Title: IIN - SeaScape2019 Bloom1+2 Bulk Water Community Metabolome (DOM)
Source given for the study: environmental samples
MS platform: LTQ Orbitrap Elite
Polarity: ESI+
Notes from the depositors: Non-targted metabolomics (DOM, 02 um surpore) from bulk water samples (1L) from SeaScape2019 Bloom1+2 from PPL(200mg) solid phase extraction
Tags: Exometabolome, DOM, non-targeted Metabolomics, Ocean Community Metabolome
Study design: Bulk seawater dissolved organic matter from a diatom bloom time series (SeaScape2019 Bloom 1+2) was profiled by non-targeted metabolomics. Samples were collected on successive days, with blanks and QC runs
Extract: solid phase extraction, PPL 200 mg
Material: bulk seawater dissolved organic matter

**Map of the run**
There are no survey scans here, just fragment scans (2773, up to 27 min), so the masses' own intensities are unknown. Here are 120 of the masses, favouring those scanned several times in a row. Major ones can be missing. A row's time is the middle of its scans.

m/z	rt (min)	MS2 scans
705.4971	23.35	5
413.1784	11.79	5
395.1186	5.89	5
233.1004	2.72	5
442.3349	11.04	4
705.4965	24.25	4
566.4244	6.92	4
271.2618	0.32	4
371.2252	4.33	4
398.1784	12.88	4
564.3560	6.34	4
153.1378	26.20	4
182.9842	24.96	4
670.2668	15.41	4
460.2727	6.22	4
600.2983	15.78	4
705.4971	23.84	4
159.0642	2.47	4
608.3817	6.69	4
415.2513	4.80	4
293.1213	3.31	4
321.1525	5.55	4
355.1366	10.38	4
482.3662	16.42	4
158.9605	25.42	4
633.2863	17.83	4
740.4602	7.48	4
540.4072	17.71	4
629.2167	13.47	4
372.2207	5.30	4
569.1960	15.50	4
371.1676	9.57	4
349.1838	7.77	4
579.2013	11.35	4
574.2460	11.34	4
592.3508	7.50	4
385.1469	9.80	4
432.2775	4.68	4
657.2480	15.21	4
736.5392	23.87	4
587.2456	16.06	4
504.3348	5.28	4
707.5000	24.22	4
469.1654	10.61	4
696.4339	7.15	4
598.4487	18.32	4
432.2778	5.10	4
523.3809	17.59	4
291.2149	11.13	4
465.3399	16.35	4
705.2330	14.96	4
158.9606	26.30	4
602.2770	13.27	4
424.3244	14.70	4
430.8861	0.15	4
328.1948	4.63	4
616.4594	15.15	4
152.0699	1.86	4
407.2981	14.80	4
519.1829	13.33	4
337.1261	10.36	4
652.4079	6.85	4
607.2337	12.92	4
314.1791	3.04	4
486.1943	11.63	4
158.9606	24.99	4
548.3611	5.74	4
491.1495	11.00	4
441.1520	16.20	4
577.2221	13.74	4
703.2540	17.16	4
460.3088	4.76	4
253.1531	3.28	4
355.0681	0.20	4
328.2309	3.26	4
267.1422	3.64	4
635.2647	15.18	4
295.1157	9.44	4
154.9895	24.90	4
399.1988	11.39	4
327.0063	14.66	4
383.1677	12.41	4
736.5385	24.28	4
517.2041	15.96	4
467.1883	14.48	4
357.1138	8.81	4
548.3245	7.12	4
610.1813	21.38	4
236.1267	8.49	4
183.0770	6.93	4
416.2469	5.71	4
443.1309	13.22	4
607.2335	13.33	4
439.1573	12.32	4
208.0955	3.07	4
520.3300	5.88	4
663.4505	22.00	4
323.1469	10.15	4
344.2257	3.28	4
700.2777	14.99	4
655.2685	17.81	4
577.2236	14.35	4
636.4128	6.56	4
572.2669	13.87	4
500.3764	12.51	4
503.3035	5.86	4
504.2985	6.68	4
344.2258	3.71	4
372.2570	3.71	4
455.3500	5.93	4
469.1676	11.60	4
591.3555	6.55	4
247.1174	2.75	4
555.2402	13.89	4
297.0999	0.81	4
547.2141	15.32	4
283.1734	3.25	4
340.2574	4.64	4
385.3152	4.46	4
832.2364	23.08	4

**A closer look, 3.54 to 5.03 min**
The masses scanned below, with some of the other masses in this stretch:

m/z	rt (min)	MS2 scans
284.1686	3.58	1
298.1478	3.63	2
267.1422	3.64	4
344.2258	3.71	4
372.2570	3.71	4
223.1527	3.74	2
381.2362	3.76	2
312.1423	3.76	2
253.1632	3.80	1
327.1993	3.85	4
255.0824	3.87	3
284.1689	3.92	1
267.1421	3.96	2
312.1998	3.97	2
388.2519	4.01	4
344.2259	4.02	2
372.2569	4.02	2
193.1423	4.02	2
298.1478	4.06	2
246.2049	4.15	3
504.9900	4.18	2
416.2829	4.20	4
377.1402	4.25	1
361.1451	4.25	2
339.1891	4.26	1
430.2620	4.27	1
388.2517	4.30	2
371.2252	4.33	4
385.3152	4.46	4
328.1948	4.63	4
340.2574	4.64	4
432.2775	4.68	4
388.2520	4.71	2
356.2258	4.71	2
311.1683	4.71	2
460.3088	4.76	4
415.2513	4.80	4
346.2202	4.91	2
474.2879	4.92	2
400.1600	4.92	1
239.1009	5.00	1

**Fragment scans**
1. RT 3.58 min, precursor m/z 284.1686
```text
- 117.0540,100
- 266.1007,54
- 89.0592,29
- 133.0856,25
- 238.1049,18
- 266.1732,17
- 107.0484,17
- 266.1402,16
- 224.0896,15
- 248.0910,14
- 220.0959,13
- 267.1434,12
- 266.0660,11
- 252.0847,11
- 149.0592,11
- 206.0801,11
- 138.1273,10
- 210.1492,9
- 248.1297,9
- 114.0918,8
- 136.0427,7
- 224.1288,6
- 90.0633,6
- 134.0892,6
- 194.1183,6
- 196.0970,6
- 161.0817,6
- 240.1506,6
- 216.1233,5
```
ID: Ion formula C11H26NO7+; adduct and structure open. This ion alone may not settle the call. (p = 0.96).
Assigned peaks:
267.1434 C11H23O7+ (loss of NH3)
216.1233 C10H18NO4+
196.0970 C10H14NO3+
149.0592 C9H9O2+
133.0856 C6H13O3+
117.0540 C5H9O3+
107.0484 C7H7O+
89.0592 C4H9O2+

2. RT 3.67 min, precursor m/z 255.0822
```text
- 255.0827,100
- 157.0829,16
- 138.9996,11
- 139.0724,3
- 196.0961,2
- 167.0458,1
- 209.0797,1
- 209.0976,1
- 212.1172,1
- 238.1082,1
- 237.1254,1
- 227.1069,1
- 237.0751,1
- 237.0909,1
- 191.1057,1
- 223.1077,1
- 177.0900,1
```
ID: C10H16NaO6+; most likely C10H16O6 as [M+Na]+. No structure assigned. This scan alone may not settle the call. (p = 0.92).
Assigned peaks:
255.0827 C10H16NaO6+ precursor
157.0829 C6H14NaO3+ (loss of C4H2O3)
139.0724 C6H12NaO2+
138.9996 C4H4NaO4+

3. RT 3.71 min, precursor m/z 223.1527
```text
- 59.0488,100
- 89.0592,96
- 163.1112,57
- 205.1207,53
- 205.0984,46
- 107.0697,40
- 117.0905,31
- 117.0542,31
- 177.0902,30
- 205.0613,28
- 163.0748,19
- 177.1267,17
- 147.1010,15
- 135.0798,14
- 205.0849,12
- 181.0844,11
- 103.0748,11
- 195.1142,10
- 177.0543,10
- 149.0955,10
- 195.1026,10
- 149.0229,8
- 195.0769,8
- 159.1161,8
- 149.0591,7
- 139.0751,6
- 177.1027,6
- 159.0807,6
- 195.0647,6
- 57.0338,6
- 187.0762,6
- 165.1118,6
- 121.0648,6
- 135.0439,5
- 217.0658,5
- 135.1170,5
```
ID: C10H23O5+; most likely C10H22O5 as [M+H]+. No structure assigned. (p = 0.98). Likely class: Organooxygen compounds.
Assigned peaks:
165.1118 C7H17O4+ (loss of C3H6O)
147.1010 C7H15O3+ (loss of C3H8O2)
139.0751 C8H11O2+
135.0798 C9H11O+
121.0648 C8H9O+
117.0905 C6H13O2+
117.0542 C5H9O3+
107.0697 C4H11O3+
103.0748 C5H11O2+
89.0592 C4H9O2+
59.0488 C3H7O+
57.0338 C3H5O+

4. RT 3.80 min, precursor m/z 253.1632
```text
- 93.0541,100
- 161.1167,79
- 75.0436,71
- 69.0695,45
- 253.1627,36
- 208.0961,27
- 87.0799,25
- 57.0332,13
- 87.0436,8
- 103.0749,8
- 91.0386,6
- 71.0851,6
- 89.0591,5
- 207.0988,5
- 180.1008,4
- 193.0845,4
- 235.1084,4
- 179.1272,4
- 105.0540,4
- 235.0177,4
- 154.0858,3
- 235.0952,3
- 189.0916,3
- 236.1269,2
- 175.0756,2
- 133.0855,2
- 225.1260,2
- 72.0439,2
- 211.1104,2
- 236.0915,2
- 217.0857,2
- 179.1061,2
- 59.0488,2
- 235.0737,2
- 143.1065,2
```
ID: C11H25O6+; most likely C11H24O6 as [M+H]+. No structure assigned. (p = 0.96). Likely class: Glycerolipids.
Assigned peaks:
253.1627 C11H25O6+ precursor
179.1272 C8H19O4+ (loss of C3H6O2)
161.1167 C8H17O3+ (loss of C3H8O3)
103.0749 C5H11O2+
93.0541 C3H9O3+
91.0386 C3H7O3+
89.0591 C4H9O2+
87.0799 C5H11O+
87.0436 C4H7O2+
75.0436 C3H7O2+
71.0851 C5H11+
69.0695 C5H9+
57.0332 C3H5O+
Chance of each structure for C11H24O6 [M+H]+:
CC(C)(COCC(O)CO)COCC(O)CO: 18%
3-[5-(2,3-dihydroxypropoxy)pentoxy]propane-1,2-diol, OCC(O)COCCCCCOCC(O)CO: 13%
3-[2-(2,3-dihydroxypropoxymethyl)butoxy]propane-1,2-diol, CCC(COCC(O)CO)COCC(O)CO: 7%
none of these: 62%

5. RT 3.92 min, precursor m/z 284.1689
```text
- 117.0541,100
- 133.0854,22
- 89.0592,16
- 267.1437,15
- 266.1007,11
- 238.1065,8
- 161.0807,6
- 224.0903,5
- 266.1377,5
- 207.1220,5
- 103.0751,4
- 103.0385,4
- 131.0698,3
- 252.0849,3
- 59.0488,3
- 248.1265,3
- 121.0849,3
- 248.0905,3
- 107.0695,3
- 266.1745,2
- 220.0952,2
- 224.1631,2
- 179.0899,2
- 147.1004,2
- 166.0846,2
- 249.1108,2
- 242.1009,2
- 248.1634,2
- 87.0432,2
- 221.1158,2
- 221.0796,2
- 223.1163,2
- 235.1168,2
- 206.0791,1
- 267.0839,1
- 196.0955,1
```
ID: C11H26NO7+; most likely C11H22O7 as [M+NH4]+. No structure assigned. (p = 0.99). Likely class: Carboxylic acids and derivatives.
Assigned peaks:
267.1437 C11H23O7+ (loss of NH3)
207.1220 C9H19O5+ (loss of C2H7NO2)
133.0854 C6H13O3+
117.0541 C5H9O3+
89.0592 C4H9O2+

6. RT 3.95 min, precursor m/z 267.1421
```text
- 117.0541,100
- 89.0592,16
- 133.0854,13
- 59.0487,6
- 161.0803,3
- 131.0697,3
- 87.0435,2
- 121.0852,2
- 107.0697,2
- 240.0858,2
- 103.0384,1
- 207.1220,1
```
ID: Elutes with scan 5, and together they fit one molecule, C11H22O7, as [M+NH4]+ there and [M+H]+ here. That would make the ion C11H23O7+.
Assigned peaks:
133.0854 C6H13O3+
117.0541 C5H9O3+
89.0592 C4H9O2+
59.0487 C3H7O+

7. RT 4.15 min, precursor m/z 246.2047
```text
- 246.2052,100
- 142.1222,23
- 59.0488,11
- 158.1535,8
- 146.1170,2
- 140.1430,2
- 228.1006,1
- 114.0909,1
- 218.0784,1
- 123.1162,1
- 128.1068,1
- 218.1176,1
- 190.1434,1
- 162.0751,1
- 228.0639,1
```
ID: Ion formula C13H28NO3+; adduct and structure open. (p = 0.99).
Assigned peaks:
246.2052 C13H28NO3+ precursor
158.1535 C9H20NO+ (loss of C4H8O2)
146.1170 C7H16NO2+
142.1222 C8H16NO+
140.1430 C9H18N+
59.0488 C3H7O+

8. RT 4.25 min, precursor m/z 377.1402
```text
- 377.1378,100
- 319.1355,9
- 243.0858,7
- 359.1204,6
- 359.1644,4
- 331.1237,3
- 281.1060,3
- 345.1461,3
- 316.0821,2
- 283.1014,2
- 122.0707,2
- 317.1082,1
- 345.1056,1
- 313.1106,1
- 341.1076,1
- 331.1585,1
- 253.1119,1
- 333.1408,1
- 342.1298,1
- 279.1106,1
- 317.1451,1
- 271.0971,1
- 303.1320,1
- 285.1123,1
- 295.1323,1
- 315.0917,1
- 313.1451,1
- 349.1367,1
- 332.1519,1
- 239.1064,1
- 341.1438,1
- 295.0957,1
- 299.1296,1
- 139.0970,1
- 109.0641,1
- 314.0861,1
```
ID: Fragments with one fitting formula: 139.0970 C6H11N4+, 122.0707 C6H8N3+, 109.0641 C7H9O+.

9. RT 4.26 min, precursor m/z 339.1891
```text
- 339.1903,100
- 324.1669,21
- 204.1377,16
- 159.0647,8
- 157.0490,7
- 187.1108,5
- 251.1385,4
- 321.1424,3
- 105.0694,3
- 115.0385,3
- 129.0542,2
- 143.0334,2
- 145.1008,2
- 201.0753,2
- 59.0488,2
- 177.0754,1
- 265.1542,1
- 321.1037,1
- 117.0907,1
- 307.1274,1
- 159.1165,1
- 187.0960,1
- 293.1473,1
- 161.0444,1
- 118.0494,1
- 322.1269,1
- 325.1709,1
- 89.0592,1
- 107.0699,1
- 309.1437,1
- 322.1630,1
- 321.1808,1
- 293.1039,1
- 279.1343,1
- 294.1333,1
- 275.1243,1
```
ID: Formula C17H26N2O5 ([M+H]+), rings plus double bonds: 6. No structure assigned.
Assigned peaks:
339.1903 C17H27N2O5+ precursor
324.1669 C16H24N2O5+•
309.1437 C15H21N2O5+ (loss of C2H6)
265.1542 C14H21N2O3+ (loss of C3H6O2)
251.1385 C13H19N2O3+ (loss of C4H8O2)
204.1377 C13H18NO+
201.0753 C9H13O5+
187.1108 C13H15O+
187.0960 C9H15O4+
177.0754 C7H13O5+
161.0444 C6H9O5+
159.1165 C12H15+
159.0647 C7H11O4+
157.0490 C7H9O4+
145.1008 C11H13+
143.0334 C6H7O4+
129.0542 C6H9O3+
118.0494 C4H8NO3+
117.0907 C6H13O2+
115.0385 C5H7O3+
107.0699 C4H11O3+
105.0694 C8H9+
59.0488 C3H7O+

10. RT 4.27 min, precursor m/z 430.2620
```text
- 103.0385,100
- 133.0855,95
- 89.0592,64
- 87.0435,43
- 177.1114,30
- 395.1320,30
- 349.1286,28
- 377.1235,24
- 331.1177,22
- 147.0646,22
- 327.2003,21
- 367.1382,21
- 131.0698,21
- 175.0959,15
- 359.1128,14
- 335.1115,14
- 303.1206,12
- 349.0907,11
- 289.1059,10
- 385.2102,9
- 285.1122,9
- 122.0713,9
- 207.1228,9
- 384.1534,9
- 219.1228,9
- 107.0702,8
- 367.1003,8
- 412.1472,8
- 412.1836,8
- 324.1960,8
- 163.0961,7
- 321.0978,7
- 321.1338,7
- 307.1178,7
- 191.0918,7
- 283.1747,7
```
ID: C18H40NO10+; most likely C18H36O10 as [M+NH4]+. No structure assigned. (p = 0.93).
Assigned peaks:
327.2003 C14H31O8+
283.1747 C12H27O7+
219.1228 C10H19O5+
207.1228 C9H19O5+
177.1114 C8H17O4+
175.0959 C8H15O4+
163.0961 C7H15O4+
147.0646 C6H11O4+
133.0855 C6H13O3+
131.0698 C6H11O3+
107.0702 C4H11O3+
103.0385 C4H7O3+
89.0592 C4H9O2+
87.0435 C4H7O2+

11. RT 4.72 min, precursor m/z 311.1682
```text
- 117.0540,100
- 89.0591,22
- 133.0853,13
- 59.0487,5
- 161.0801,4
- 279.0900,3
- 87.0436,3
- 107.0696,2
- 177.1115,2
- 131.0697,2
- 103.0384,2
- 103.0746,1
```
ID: Ion formula C13H27O8+; adduct and structure open. (p = 1.00). Likely class: Carboxylic acids and derivatives.
Assigned peaks:
161.0801 C7H13O4+
133.0853 C6H13O3+
117.0540 C5H9O3+
89.0591 C4H9O2+
59.0487 C3H7O+

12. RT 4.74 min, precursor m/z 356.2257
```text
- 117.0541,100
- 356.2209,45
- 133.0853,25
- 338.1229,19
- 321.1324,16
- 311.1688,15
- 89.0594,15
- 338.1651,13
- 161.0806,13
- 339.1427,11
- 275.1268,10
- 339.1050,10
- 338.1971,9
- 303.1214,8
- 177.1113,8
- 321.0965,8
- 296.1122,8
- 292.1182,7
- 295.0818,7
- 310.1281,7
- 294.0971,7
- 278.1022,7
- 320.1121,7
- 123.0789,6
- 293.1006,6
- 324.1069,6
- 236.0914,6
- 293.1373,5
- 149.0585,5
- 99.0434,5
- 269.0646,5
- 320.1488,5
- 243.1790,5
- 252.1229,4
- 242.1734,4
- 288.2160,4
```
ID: C15H34NO8+; most likely C15H30O8 as [M+NH4]+. No structure assigned. (p = 0.88).
Assigned peaks:
311.1688 C13H27O8+ (loss of C2H7N)
242.1734 C13H24NO3+
177.1113 C8H17O4+
161.0806 C7H13O4+
149.0585 C9H9O2+
133.0853 C6H13O3+
117.0541 C5H9O3+
99.0434 C5H7O2+
89.0594 C4H9O2+
Chance of each structure for C15H30O8 [M+NH4]+:
CCOCCOCCOCCOCCOCCOCC(=O)OC: 10%
CCOC(=O)CCOCCOCCOCCOCCOCCO: 3%
none of these: 87%

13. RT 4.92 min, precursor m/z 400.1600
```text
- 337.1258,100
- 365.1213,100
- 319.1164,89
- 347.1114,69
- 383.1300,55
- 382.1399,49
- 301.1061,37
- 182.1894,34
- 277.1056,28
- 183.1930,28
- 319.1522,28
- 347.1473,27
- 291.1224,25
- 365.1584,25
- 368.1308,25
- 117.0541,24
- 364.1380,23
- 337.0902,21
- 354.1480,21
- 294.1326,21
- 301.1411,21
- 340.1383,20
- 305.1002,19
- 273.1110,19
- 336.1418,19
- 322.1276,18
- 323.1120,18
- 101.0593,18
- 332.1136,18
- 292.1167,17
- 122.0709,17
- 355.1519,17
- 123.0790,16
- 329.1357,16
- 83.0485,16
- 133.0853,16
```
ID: Ion formula C18H26NO9+; adduct and structure open. (p = 0.99).
Assigned peaks:
365.1213 C18H21O8+ (loss of H2O + NH3)
364.1380 C18H22NO7+ (loss of 2 H2O)
347.1114 C18H19O7+ (loss of 2 H2O + NH3)
340.1383 C16H22NO7+ (loss of C2H4O2)
337.0902 C16H17O8+
336.1418 C17H22NO6+ (loss of CH2O2 + H2O)
323.1120 C16H19O7+ (loss of C2H7NO2)
322.1276 C16H20NO6+ (loss of C2H6O3)
319.1164 C17H19O6+
305.1002 C16H17O6+
301.1061 C17H17O5+
294.1326 C15H20NO5+
292.1167 C15H18NO5+
291.1224 C16H19O5+
277.1056 C15H17O5+
273.1110 C16H17O4+
133.0853 C6H13O3+
123.0790 C8H11O+
117.0541 C5H9O3+
101.0593 C5H9O2+
83.0485 C5H7O+

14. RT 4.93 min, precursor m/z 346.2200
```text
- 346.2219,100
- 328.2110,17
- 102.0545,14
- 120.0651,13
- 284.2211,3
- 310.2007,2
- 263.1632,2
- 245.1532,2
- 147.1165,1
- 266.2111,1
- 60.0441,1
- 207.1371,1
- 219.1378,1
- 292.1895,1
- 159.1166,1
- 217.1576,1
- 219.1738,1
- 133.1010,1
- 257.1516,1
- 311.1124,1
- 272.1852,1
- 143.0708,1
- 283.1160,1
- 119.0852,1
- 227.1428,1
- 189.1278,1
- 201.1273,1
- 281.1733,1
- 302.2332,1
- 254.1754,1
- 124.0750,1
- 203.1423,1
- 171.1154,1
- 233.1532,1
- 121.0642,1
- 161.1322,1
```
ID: C17H32NO6+; most likely C17H31NO6 as [M+H]+. No structure assigned. (p = 0.78).
Assigned peaks:
346.2219 C17H32NO6+ precursor
328.2110 C17H30NO5+ (loss of H2O)
310.2007 C17H28NO4+ (loss of 2 H2O)
292.1895 C17H26NO3+ (loss of 3 H2O)
284.2211 C16H30NO3+ (loss of CH2O3)
266.2111 C16H28NO2+ (loss of CH4O4)
263.1632 C16H23O3+
245.1532 C16H21O2+
219.1738 C15H23O+
219.1378 C14H19O2+
217.1576 C15H21O+
159.1166 C12H15+
147.1165 C11H15+
133.1010 C10H13+
120.0651 C4H10NO3+
102.0545 C4H8NO2+
60.0441 C2H6NO+

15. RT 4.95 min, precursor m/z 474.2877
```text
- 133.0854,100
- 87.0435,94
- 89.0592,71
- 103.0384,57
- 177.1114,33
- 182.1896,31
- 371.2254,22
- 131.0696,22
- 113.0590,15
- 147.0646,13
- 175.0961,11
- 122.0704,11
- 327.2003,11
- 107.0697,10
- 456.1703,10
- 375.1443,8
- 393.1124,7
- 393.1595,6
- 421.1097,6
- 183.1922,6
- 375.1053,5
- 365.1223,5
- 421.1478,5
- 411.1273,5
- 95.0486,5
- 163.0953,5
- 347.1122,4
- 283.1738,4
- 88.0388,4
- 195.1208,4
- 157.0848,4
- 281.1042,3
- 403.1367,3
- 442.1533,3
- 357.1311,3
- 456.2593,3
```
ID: Ion formula C20H44NO11+; adduct and structure open. (p = 0.99).
Assigned peaks:
371.2254 C16H35O9+
327.2003 C14H31O8+
182.1896 C12H24N+
177.1114 C8H17O4+
175.0961 C8H15O4+
163.0953 C7H15O4+
147.0646 C6H11O4+
133.0854 C6H13O3+
131.0696 C6H11O3+
113.0590 C6H9O2+
107.0697 C4H11O3+
103.0384 C4H7O3+
95.0486 C6H7O+
89.0592 C4H9O2+
87.0435 C4H7O2+

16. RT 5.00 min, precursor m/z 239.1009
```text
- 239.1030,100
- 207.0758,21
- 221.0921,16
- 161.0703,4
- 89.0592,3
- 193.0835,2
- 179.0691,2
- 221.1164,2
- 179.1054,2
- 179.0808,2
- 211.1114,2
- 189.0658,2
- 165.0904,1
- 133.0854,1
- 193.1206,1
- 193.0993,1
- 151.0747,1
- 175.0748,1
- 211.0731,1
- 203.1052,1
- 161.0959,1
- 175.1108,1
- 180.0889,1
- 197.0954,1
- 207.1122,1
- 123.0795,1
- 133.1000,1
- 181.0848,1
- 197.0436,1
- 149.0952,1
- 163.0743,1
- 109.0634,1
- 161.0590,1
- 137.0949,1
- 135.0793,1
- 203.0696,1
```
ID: C11H15N2O4+; most likely C11H14N2O4 as [M+H]+. No structure assigned. (p = 0.94).
Assigned peaks:
239.1030 C11H15N2O4+ precursor
221.0921 C11H13N2O3+ (loss of H2O)
207.0758 C10H11N2O3+ (loss of CH4O)
189.0658 C10H9N2O2+
179.0808 C9H11N2O2+ (loss of C2H4O2)
179.0691 C10H11O3+ (loss of CH4N2O)
165.0904 C10H13O2+ (loss of CH2N2O2)
161.0703 C9H9N2O+ (loss of C2H6O3)
151.0747 C9H11O2+ (loss of C2H4N2O2)
89.0592 C4H9O2+
Chance of each structure for C11H14N2O4 [M+H]+:
3-[5-(3-methoxy-3-oxopropyl)pyrazin-2-yl]propanoic acid, COC(=O)CCc1cnc(CCC(=O)O)cn1: 17%
none of these: 83%

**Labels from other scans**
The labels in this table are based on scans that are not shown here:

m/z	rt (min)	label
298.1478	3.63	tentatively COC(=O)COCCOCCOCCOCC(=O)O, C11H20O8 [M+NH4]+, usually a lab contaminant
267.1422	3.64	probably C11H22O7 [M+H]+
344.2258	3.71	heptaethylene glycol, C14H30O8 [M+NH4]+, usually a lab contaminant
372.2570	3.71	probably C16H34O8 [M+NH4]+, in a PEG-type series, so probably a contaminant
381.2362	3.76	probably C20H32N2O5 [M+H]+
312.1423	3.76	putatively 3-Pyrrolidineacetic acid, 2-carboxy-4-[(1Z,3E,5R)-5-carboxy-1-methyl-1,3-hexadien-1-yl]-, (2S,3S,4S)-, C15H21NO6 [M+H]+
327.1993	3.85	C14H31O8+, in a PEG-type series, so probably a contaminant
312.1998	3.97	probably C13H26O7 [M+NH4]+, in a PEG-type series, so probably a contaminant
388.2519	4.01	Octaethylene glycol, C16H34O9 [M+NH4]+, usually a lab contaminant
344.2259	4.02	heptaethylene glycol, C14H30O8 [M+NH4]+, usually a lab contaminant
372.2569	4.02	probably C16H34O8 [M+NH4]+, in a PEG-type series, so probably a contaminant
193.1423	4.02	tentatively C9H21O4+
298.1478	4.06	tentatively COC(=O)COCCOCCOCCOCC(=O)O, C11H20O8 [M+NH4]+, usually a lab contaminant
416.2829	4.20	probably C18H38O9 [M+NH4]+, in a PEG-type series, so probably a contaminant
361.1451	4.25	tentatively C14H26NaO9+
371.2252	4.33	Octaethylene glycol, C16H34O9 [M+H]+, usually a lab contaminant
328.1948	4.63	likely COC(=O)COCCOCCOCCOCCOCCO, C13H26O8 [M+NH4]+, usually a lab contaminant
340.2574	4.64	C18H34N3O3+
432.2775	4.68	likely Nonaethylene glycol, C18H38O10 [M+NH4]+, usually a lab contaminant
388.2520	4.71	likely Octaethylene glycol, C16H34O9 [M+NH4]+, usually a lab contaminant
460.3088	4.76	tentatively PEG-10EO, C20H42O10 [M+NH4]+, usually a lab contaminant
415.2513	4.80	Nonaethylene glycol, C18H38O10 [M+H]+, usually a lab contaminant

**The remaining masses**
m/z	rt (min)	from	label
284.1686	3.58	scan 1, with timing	probably [M+NH4]+ of the molecule that gives 267.1422 (C11H22O7)
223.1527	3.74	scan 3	probably C10H22O5 [M+H]+
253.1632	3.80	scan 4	probably C11H24O6 [M+H]+
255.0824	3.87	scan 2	probably C10H16O6 [M+Na]+
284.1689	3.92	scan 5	probably C11H22O7 [M+NH4]+, in a PEG-type series, so probably a contaminant
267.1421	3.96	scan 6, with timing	probably [M+H]+ of the molecule that gives 284.1689 (C11H22O7), in a PEG-type series, so probably a contaminant
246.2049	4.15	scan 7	C13H28NO3+
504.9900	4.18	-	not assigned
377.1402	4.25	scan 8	not assigned
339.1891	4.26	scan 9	probably C17H26N2O5 [M+H]+
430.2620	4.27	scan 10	probably C18H36O10 [M+NH4]+
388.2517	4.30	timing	probably [M+NH4]+ of the molecule that gives 371.2252 (Octaethylene glycol), usually a lab contaminant
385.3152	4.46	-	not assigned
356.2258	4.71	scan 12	probably C15H30O8 [M+NH4]+, in a PEG-type series, so probably a contaminant
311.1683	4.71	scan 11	C13H27O8+, in a PEG-type series, so probably a contaminant
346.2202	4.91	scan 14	probably C17H31NO6 [M+H]+
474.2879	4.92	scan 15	C20H44NO11+
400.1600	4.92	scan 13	C18H26NO9+
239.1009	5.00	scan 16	probably C11H14N2O4 [M+H]+

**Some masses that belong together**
- At 3.64 min, 2 masses probably come from one molecule, C11H22O7: 267.1422 [M+H]+ and 284.1686 [M+NH4]+.
- At 3.92 min, 2 masses probably come from one molecule, C11H22O7, in a PEG-type series, so probably a contaminant: 284.1689 [M+NH4]+ and 267.1421 [M+H]+.
- At 4.33 min, 2 masses probably come from one molecule, Octaethylene glycol (C16H34O9), usually a lab contaminant: 371.2252 [M+H]+ and 388.2517 [M+NH4]+.